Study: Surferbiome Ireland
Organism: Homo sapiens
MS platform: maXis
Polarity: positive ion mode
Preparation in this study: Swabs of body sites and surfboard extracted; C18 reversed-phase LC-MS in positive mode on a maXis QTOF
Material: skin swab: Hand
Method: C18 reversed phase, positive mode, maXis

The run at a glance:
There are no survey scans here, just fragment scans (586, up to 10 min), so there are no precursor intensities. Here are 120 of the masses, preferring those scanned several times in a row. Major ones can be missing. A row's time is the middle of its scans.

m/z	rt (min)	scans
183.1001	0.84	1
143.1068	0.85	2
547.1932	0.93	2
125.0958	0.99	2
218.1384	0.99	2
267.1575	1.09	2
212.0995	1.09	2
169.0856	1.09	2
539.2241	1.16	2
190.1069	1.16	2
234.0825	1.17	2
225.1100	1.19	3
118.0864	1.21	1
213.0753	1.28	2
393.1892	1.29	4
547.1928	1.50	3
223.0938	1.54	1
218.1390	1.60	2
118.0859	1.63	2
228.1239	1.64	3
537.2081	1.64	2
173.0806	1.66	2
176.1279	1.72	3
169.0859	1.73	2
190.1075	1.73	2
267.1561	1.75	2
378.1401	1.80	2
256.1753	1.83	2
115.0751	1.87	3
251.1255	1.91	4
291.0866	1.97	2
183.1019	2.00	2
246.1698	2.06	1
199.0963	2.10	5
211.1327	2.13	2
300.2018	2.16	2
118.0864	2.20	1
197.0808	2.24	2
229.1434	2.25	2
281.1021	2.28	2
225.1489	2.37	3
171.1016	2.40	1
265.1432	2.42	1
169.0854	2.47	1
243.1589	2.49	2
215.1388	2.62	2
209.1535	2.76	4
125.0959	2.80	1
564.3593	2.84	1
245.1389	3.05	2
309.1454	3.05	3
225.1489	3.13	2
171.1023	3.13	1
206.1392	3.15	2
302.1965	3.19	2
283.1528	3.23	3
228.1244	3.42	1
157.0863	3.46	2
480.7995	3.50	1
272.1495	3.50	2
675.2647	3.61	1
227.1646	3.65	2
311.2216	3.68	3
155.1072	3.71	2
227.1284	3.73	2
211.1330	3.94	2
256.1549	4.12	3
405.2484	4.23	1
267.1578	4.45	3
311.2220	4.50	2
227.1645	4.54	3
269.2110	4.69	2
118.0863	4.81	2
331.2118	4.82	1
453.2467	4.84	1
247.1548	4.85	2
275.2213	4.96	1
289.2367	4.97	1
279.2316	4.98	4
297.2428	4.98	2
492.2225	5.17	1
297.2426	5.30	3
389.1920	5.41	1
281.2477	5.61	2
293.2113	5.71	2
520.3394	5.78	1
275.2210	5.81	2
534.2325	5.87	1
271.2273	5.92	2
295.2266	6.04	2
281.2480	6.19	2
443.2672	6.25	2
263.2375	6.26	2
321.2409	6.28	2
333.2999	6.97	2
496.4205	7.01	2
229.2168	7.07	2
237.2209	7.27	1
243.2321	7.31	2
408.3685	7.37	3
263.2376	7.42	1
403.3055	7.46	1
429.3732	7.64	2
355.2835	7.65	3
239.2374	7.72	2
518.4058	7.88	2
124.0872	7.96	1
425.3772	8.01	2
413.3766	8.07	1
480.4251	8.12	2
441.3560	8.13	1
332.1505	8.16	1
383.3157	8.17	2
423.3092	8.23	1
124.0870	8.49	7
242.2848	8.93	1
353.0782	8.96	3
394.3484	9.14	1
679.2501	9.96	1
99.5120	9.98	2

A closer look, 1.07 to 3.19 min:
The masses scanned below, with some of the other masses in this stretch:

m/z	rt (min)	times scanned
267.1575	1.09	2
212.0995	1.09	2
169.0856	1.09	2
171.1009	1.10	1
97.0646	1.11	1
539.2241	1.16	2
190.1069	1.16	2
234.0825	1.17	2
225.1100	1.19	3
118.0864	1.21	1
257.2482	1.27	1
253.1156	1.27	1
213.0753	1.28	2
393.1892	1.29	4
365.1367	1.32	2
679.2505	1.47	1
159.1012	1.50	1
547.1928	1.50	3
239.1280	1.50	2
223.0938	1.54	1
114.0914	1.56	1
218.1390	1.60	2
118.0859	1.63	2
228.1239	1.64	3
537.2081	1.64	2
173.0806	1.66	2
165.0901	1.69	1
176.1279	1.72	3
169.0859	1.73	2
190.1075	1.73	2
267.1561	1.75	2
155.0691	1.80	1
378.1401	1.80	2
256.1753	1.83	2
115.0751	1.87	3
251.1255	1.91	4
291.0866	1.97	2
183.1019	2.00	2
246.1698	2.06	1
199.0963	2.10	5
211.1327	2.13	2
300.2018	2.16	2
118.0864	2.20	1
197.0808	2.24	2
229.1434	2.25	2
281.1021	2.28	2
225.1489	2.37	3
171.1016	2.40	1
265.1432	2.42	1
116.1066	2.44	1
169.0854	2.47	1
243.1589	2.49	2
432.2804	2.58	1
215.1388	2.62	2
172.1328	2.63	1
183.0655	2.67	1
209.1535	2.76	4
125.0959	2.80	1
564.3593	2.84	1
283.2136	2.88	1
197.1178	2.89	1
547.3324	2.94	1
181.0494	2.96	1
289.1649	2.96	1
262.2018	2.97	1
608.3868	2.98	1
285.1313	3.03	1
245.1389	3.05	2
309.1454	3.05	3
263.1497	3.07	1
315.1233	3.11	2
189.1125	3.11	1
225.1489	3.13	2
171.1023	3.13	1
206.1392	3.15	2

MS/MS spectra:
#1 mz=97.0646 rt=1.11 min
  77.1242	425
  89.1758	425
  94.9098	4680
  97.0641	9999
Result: Best ion formula, uncertain: C6H9O+. Possibly formed in the source.

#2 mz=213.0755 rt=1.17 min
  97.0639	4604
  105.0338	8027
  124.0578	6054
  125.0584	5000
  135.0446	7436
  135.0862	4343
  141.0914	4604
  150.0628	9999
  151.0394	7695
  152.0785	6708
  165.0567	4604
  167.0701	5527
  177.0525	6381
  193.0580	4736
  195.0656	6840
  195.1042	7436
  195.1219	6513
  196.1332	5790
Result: Neutral losses: H2O to 195.0656, CH2O2 to 167.0701. Low-mass fragments fit 141.0914 C8H13O2+.

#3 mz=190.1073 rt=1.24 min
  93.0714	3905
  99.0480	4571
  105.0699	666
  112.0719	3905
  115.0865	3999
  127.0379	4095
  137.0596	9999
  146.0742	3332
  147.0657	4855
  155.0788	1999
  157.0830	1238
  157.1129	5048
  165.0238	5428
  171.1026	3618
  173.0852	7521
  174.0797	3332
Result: Best ion formula, uncertain: C8H16NO4+.

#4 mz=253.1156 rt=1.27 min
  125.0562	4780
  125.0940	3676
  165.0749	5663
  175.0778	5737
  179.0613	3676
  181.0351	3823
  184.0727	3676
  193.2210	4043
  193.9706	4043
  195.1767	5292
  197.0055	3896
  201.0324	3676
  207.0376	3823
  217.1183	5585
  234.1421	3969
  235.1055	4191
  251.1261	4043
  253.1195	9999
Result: Neutral losses: H2O to 235.1055.

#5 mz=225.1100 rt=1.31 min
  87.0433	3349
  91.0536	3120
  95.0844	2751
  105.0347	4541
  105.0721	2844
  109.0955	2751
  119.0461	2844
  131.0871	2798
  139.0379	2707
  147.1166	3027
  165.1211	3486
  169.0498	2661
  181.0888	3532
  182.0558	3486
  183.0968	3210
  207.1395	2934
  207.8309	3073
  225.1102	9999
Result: Best ion formula, uncertain: C10H18NaO4+. A better scan would help confirm this.

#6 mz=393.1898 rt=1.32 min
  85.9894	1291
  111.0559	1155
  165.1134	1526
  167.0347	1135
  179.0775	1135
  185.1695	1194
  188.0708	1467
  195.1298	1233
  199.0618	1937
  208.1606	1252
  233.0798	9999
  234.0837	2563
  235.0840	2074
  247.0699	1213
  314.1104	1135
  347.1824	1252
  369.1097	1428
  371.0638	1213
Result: Neutral losses: CH2O2 to 347.1824. Low-mass fragments fit 111.0559 C5H7N2O+.

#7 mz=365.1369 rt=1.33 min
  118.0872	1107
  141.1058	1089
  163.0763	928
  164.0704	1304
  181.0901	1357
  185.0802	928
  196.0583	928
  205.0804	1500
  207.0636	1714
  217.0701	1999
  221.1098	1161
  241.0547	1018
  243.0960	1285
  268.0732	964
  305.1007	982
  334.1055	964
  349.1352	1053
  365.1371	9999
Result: Best ion formula, uncertain: C20H22NaO5+. Another ion of the same compound would help confirm this. Much of the strong signal is not assigned to this ion.

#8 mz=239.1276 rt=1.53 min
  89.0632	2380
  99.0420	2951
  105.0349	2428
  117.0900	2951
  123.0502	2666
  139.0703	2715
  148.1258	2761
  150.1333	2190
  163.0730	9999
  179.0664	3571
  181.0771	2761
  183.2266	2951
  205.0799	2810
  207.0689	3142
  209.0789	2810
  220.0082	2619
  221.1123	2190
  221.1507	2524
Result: Best ion formula, uncertain: C13H19O4+. A better scan would help confirm this. Much of the strong signal is not assigned to this ion.

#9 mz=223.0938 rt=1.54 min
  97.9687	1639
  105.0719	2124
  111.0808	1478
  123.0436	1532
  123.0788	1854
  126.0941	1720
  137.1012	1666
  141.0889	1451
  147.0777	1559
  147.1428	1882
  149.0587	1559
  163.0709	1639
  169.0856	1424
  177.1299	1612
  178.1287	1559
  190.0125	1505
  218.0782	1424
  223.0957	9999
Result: Low-mass fragments fit 111.0808 C7H11O+.

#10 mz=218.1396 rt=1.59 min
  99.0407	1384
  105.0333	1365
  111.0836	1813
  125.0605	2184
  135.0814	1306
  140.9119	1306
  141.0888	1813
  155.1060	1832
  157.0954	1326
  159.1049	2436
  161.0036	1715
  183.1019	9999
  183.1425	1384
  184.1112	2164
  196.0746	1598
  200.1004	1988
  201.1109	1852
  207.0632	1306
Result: Ion formula C10H20NO4+; adduct and structure open. Much of the strong signal is not assigned to this ion.

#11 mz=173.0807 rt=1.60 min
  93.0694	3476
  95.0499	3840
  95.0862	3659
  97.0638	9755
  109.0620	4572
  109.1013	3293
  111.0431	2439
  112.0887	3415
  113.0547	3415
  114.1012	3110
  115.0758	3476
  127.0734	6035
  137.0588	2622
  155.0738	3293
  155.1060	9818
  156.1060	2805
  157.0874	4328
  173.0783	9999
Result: Neutral losses: 2 H2O to 137.0588. Low-mass fragments fit 115.0758 C6H11O2+, 95.0862 C7H11+, 95.0499 C6H7O+, 93.0694 C7H9+.

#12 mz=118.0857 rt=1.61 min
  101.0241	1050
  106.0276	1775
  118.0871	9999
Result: Ion formula C5H12NO2+; adduct and structure open. A better scan would help confirm this.

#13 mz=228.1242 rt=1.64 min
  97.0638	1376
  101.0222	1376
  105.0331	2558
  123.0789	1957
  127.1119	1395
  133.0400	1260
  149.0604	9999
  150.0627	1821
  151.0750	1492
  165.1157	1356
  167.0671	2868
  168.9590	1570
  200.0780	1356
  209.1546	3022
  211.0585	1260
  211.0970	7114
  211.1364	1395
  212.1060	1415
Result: Best ion formula, uncertain: C11H18NO4+.

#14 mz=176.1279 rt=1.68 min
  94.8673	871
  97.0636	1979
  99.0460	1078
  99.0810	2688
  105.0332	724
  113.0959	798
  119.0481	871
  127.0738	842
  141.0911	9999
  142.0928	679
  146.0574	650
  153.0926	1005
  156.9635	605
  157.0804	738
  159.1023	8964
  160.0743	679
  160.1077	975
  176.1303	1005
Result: C8H18NO3+; most likely C8H14O3 as [M+NH4]+. No structure assigned. A better scan would help confirm this.
Peak assignments:
99.0810: C6H11O+ (loss of C2H7NO2)
113.0959: C7H13O+ (loss of CH5NO2)
141.0911: C8H13O2+ (loss of H2O + NH3)
159.1023: C8H15O3+ (loss of NH3)

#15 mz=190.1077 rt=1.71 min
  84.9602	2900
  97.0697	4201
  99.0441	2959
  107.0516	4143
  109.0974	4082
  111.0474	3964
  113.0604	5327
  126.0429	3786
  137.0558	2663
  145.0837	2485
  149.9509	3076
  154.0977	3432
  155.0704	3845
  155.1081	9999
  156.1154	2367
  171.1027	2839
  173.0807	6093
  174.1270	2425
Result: Ion formula C8H16NO4+; adduct and structure open. Much of the strong signal is not assigned to this ion.

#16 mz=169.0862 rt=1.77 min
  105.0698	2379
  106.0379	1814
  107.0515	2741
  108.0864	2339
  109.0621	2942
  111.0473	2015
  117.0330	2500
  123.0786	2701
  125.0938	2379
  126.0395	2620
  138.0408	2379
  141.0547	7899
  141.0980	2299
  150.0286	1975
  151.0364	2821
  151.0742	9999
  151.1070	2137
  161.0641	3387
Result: C9H13O3+; most likely C9H12O3 as [M+H]+. No structure assigned.

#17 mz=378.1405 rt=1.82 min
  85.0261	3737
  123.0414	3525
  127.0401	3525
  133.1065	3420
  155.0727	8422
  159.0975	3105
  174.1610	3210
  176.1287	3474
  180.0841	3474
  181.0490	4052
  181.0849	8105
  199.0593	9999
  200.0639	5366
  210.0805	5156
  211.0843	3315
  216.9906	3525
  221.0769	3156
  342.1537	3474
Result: Best ion formula, uncertain: C15H24NO10+. A better scan would help confirm this.

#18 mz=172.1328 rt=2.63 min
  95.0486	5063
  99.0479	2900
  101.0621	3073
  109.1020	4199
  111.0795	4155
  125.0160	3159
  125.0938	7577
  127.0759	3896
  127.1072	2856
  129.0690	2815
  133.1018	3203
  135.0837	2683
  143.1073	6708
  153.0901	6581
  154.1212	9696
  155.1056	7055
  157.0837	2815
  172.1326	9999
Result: Best ion formula, uncertain: C9H18NO2+. Possibly formed in the source.

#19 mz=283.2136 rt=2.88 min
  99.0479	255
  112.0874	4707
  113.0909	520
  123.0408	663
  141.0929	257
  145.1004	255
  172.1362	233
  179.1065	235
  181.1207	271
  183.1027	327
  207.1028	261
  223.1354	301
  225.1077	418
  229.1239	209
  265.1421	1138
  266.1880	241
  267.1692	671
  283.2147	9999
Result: Low-mass fragments fit 145.1004 C11H13+. Ranked ion formulas (unconfirmed): C14H27N4O2+, score 0.29.

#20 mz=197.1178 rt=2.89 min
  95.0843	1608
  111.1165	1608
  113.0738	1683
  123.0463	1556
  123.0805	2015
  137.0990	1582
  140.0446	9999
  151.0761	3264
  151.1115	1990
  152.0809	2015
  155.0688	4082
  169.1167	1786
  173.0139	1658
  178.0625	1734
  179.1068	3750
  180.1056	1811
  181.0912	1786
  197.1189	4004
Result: C11H17O3+; most likely C11H16O3 as [M+H]+. No structure assigned. Much of the strong signal is not assigned to this ion.

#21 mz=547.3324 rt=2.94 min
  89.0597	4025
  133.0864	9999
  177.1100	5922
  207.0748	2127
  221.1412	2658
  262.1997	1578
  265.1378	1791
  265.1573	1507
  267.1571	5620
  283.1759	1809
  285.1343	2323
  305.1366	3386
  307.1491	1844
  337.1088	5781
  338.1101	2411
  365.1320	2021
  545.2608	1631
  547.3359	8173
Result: Best ion formula, uncertain: C24H51O13+. Another ion of the same compound would help confirm this. Much of the strong signal is not assigned to this ion.

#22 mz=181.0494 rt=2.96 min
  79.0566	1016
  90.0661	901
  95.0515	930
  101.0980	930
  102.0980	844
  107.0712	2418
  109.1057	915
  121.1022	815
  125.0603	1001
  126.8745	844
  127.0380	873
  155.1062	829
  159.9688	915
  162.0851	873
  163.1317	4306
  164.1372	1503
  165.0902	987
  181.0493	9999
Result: Best ion formula, uncertain: C9H9O4+.

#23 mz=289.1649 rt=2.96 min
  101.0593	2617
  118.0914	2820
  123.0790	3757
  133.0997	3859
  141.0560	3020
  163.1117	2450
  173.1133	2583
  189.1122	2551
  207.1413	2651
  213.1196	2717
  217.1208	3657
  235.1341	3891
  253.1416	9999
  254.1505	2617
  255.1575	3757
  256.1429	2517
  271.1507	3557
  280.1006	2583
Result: Best ion formula, uncertain: C14H25O6+. A better scan would help confirm this.

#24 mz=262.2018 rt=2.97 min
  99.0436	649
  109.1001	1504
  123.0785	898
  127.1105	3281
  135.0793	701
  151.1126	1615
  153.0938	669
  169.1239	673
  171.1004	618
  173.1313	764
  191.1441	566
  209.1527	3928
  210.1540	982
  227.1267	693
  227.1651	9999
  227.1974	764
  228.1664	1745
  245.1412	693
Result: C13H28NO4+; most likely C13H24O4 as [M+NH4]+. No structure assigned. A better scan would help confirm this.
Peak assignments:
99.0436: C5H7O2+
109.1001: C8H13+
151.1126: C10H15O+
191.1441: C13H19O+
209.1527: C13H21O2+ (loss of 2 H2O + NH3)
227.1651: C13H23O3+ (loss of H2O + NH3)

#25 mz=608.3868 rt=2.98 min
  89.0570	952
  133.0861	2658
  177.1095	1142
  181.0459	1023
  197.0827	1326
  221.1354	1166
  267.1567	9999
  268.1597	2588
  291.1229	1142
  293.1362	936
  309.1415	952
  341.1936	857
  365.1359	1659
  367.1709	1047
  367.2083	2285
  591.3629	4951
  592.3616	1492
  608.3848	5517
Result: Unassigned.

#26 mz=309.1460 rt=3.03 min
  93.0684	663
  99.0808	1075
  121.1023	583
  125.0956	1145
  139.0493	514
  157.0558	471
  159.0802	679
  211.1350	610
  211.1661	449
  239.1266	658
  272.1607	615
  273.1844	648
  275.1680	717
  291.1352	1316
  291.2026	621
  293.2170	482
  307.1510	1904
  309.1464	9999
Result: Best ion formula, uncertain: C15H21N2O5+. This spectrum alone may not be enough to confirm it.

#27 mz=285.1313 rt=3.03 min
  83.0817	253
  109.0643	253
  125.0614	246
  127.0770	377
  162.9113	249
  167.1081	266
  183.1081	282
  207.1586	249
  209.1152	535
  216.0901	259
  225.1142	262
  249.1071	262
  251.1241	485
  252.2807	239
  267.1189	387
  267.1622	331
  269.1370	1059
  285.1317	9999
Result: Best ion formula, uncertain: C12H22NaO6+.

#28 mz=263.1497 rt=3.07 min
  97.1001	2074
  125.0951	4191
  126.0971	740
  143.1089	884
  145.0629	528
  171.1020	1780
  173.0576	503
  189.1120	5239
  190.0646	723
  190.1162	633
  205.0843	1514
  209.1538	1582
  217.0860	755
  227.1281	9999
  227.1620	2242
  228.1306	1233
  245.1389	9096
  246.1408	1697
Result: Best ion formula, uncertain: C12H23O6+. Another ion of the same compound would help confirm this.
Peak assignments:
125.0951: C8H13O+ (loss of C4H10O5)
171.1020: C9H15O3+ (loss of C3H8O3)
189.1120: C9H17O4+ (loss of C3H6O2)
227.1281: C12H19O4+ (loss of 2 H2O)
245.1389: C12H21O5+ (loss of H2O)

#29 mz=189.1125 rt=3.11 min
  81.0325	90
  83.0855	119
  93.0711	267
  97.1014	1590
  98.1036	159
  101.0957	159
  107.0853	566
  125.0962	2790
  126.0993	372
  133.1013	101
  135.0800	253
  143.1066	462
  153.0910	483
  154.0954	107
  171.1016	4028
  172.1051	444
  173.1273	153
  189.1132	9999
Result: [M+H]+ of Azelaic acid (C9H16O4); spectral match. O=C(O)CCCCCCCC(=O)O. Belongs to Lipids and lipid-like molecules > Fatty Acyls.
Peak assignments:
83.0855: C6H11+ (loss of C3H6O4)
97.1014: C7H13+ (loss of C2H4O4)
101.0957: C6H13O+ (loss of C3H4O3)
107.0853: C8H11+
125.0962: C8H13O+ (loss of CH2O2 + H2O)
135.0800: C9H11O+ (loss of 3 H2O)
143.1066: C8H15O2+ (loss of CH2O2)
153.0910: C9H13O2+ (loss of 2 H2O)
171.1016: C9H15O3+ (loss of H2O)
189.1132: precursor

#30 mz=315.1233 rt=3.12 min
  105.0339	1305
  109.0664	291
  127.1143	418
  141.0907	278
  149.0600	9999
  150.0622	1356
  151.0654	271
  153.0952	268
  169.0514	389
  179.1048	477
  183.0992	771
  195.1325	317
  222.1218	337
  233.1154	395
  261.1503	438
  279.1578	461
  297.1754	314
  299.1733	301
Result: C18H19O5+; most likely C18H18O5 as [M+H]+. No structure assigned. A better scan would help confirm this.
Peak assignments:
105.0339: C7H5O+
149.0600: C9H9O2+ (loss of C9H10O3)
Ranked candidates for C18H18O5 [M+H]+:
Diethylene glycol dibenzoate, O=C(OCCOCCOC(=O)c1ccccc1)c1ccccc1, p=33%
not listed, p=67%

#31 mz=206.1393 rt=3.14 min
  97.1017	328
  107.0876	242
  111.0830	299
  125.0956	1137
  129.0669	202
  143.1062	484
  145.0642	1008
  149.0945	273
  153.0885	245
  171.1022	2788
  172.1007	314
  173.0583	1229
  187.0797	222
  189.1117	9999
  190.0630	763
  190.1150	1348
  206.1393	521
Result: Elutes with scan 29, and the two masses fit one molecule, C9H16O4, as [M+H]+ there and [M+NH4]+ here. [M+NH4]+ of C9H16O4, probably Azelaic acid, O=C(O)CCCCCCCC(=O)O. Class: Fatty Acyls.
Peak assignments:
125.0956: C8H13O+
143.1062: C8H15O2+ (piece *CCCCCCCC(=O)O)
171.1022: C9H15O3+ (loss of H2O + NH3)
189.1117: C9H17O4+ (loss of NH3)
206.1393: precursor
Ranked candidates for C9H16O4 [M+NH4]+:
Azelaic acid, O=C(O)CCCCCCCC(=O)O, p=84%
not listed, p=16%

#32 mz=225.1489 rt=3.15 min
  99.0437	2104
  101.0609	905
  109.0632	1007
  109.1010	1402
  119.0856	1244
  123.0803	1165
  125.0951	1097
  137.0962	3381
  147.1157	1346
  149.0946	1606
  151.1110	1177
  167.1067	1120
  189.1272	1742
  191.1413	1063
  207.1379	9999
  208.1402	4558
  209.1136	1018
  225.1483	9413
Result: C13H21O3+; most likely C13H20O3 as [M+H]+. No structure assigned.
Peak assignments:
99.0437: C5H7O2+ (loss of C8H14O)
109.1010: C8H13+ (loss of C5H8O3)
119.0856: C9H11+ (loss of C4H10O3)
123.0803: C8H11O+ (loss of C5H10O2)
125.0951: C8H13O+ (loss of C5H8O2)
137.0962: C9H13O+ (loss of C4H8O2)
151.1110: C10H15O+ (loss of C3H6O2)
167.1067: C10H15O2+ (loss of C3H6O)
189.1272: C13H17O+ (loss of 2 H2O)
207.1379: C13H19O2+ (loss of H2O)
225.1483: precursor

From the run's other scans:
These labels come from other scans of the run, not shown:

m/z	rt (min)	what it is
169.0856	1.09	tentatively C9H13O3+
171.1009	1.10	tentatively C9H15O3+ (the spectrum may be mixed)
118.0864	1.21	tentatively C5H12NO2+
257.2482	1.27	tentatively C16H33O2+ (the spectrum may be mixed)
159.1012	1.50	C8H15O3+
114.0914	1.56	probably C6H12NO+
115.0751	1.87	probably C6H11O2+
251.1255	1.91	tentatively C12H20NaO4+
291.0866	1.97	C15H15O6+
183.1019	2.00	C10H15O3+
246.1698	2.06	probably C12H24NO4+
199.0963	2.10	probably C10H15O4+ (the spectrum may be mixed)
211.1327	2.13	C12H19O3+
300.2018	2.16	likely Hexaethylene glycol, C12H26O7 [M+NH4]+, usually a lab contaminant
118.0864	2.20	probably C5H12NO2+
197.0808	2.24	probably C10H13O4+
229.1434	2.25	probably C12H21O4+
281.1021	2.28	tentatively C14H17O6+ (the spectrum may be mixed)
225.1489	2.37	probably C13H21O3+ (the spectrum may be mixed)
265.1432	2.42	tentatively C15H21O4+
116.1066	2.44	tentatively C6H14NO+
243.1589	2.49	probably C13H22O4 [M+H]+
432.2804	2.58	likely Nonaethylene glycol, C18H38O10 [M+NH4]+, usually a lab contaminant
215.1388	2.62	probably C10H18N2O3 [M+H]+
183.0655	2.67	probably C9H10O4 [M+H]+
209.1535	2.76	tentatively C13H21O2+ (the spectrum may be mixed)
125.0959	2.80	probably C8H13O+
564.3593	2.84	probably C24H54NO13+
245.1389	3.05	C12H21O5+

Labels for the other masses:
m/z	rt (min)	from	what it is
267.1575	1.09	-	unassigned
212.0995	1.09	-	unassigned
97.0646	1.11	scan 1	tentatively C6H9O+
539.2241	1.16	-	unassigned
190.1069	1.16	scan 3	tentatively C8H16NO4+
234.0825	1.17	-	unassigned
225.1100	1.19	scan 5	tentatively C10H18NaO4+
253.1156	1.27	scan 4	unassigned
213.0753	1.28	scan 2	unassigned
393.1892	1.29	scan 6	unassigned
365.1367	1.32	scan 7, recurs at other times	tentatively C20H22NaO5+ (the spectrum may be mixed) (perhaps background, or a peak's tail)
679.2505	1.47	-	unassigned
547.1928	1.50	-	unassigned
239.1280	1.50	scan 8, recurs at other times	tentatively C13H19O4+ (the spectrum may be mixed) (perhaps background, or a peak's tail)
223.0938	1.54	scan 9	unassigned
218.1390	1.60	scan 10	probably C10H20NO4+ (the spectrum may be mixed)
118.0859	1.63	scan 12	probably C5H12NO2+
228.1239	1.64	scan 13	tentatively C11H18NO4+
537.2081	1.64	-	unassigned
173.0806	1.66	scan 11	unassigned
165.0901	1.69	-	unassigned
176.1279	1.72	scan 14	probably C8H14O3 [M+NH4]+
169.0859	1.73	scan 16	probably C9H12O3 [M+H]+
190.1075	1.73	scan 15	probably C8H16NO4+ (the spectrum may be mixed)
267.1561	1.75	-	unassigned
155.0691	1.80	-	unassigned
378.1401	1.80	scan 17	tentatively C15H24NO10+
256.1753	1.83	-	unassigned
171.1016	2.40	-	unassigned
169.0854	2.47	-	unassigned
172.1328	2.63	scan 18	tentatively C9H18NO2+
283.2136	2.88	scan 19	unassigned
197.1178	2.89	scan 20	probably C11H16O3 [M+H]+ (the spectrum may be mixed)
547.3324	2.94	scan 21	tentatively C24H51O13+ (the spectrum may be mixed)
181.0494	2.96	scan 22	tentatively C9H9O4+
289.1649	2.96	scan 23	tentatively C14H25O6+
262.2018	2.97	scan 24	probably C13H24O4 [M+NH4]+
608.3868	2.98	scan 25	unassigned
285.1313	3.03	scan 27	tentatively C12H22NaO6+
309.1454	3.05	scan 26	tentatively C15H21N2O5+
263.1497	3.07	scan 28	tentatively C12H23O6+
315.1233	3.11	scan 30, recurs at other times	probably C18H18O5 [M+H]+ (perhaps background, or a peak's tail)
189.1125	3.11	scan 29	putatively Azelaic acid, C9H16O4 [M+H]+
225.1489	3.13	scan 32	probably C13H20O3 [M+H]+
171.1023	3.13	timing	probably [M+H-H2O]+ of the molecule that gives 189.1125 (putatively Azelaic acid)
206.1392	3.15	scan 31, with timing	probably [M+NH4]+ of the molecule that gives 189.1125 (putatively Azelaic acid)

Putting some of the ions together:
- At 3.11 min, 3 masses probably come from one molecule, putatively Azelaic acid (C9H16O4): 189.1125 [M+H]+, 206.1392 [M+NH4]+ and 171.1023 [M+H-H2O]+.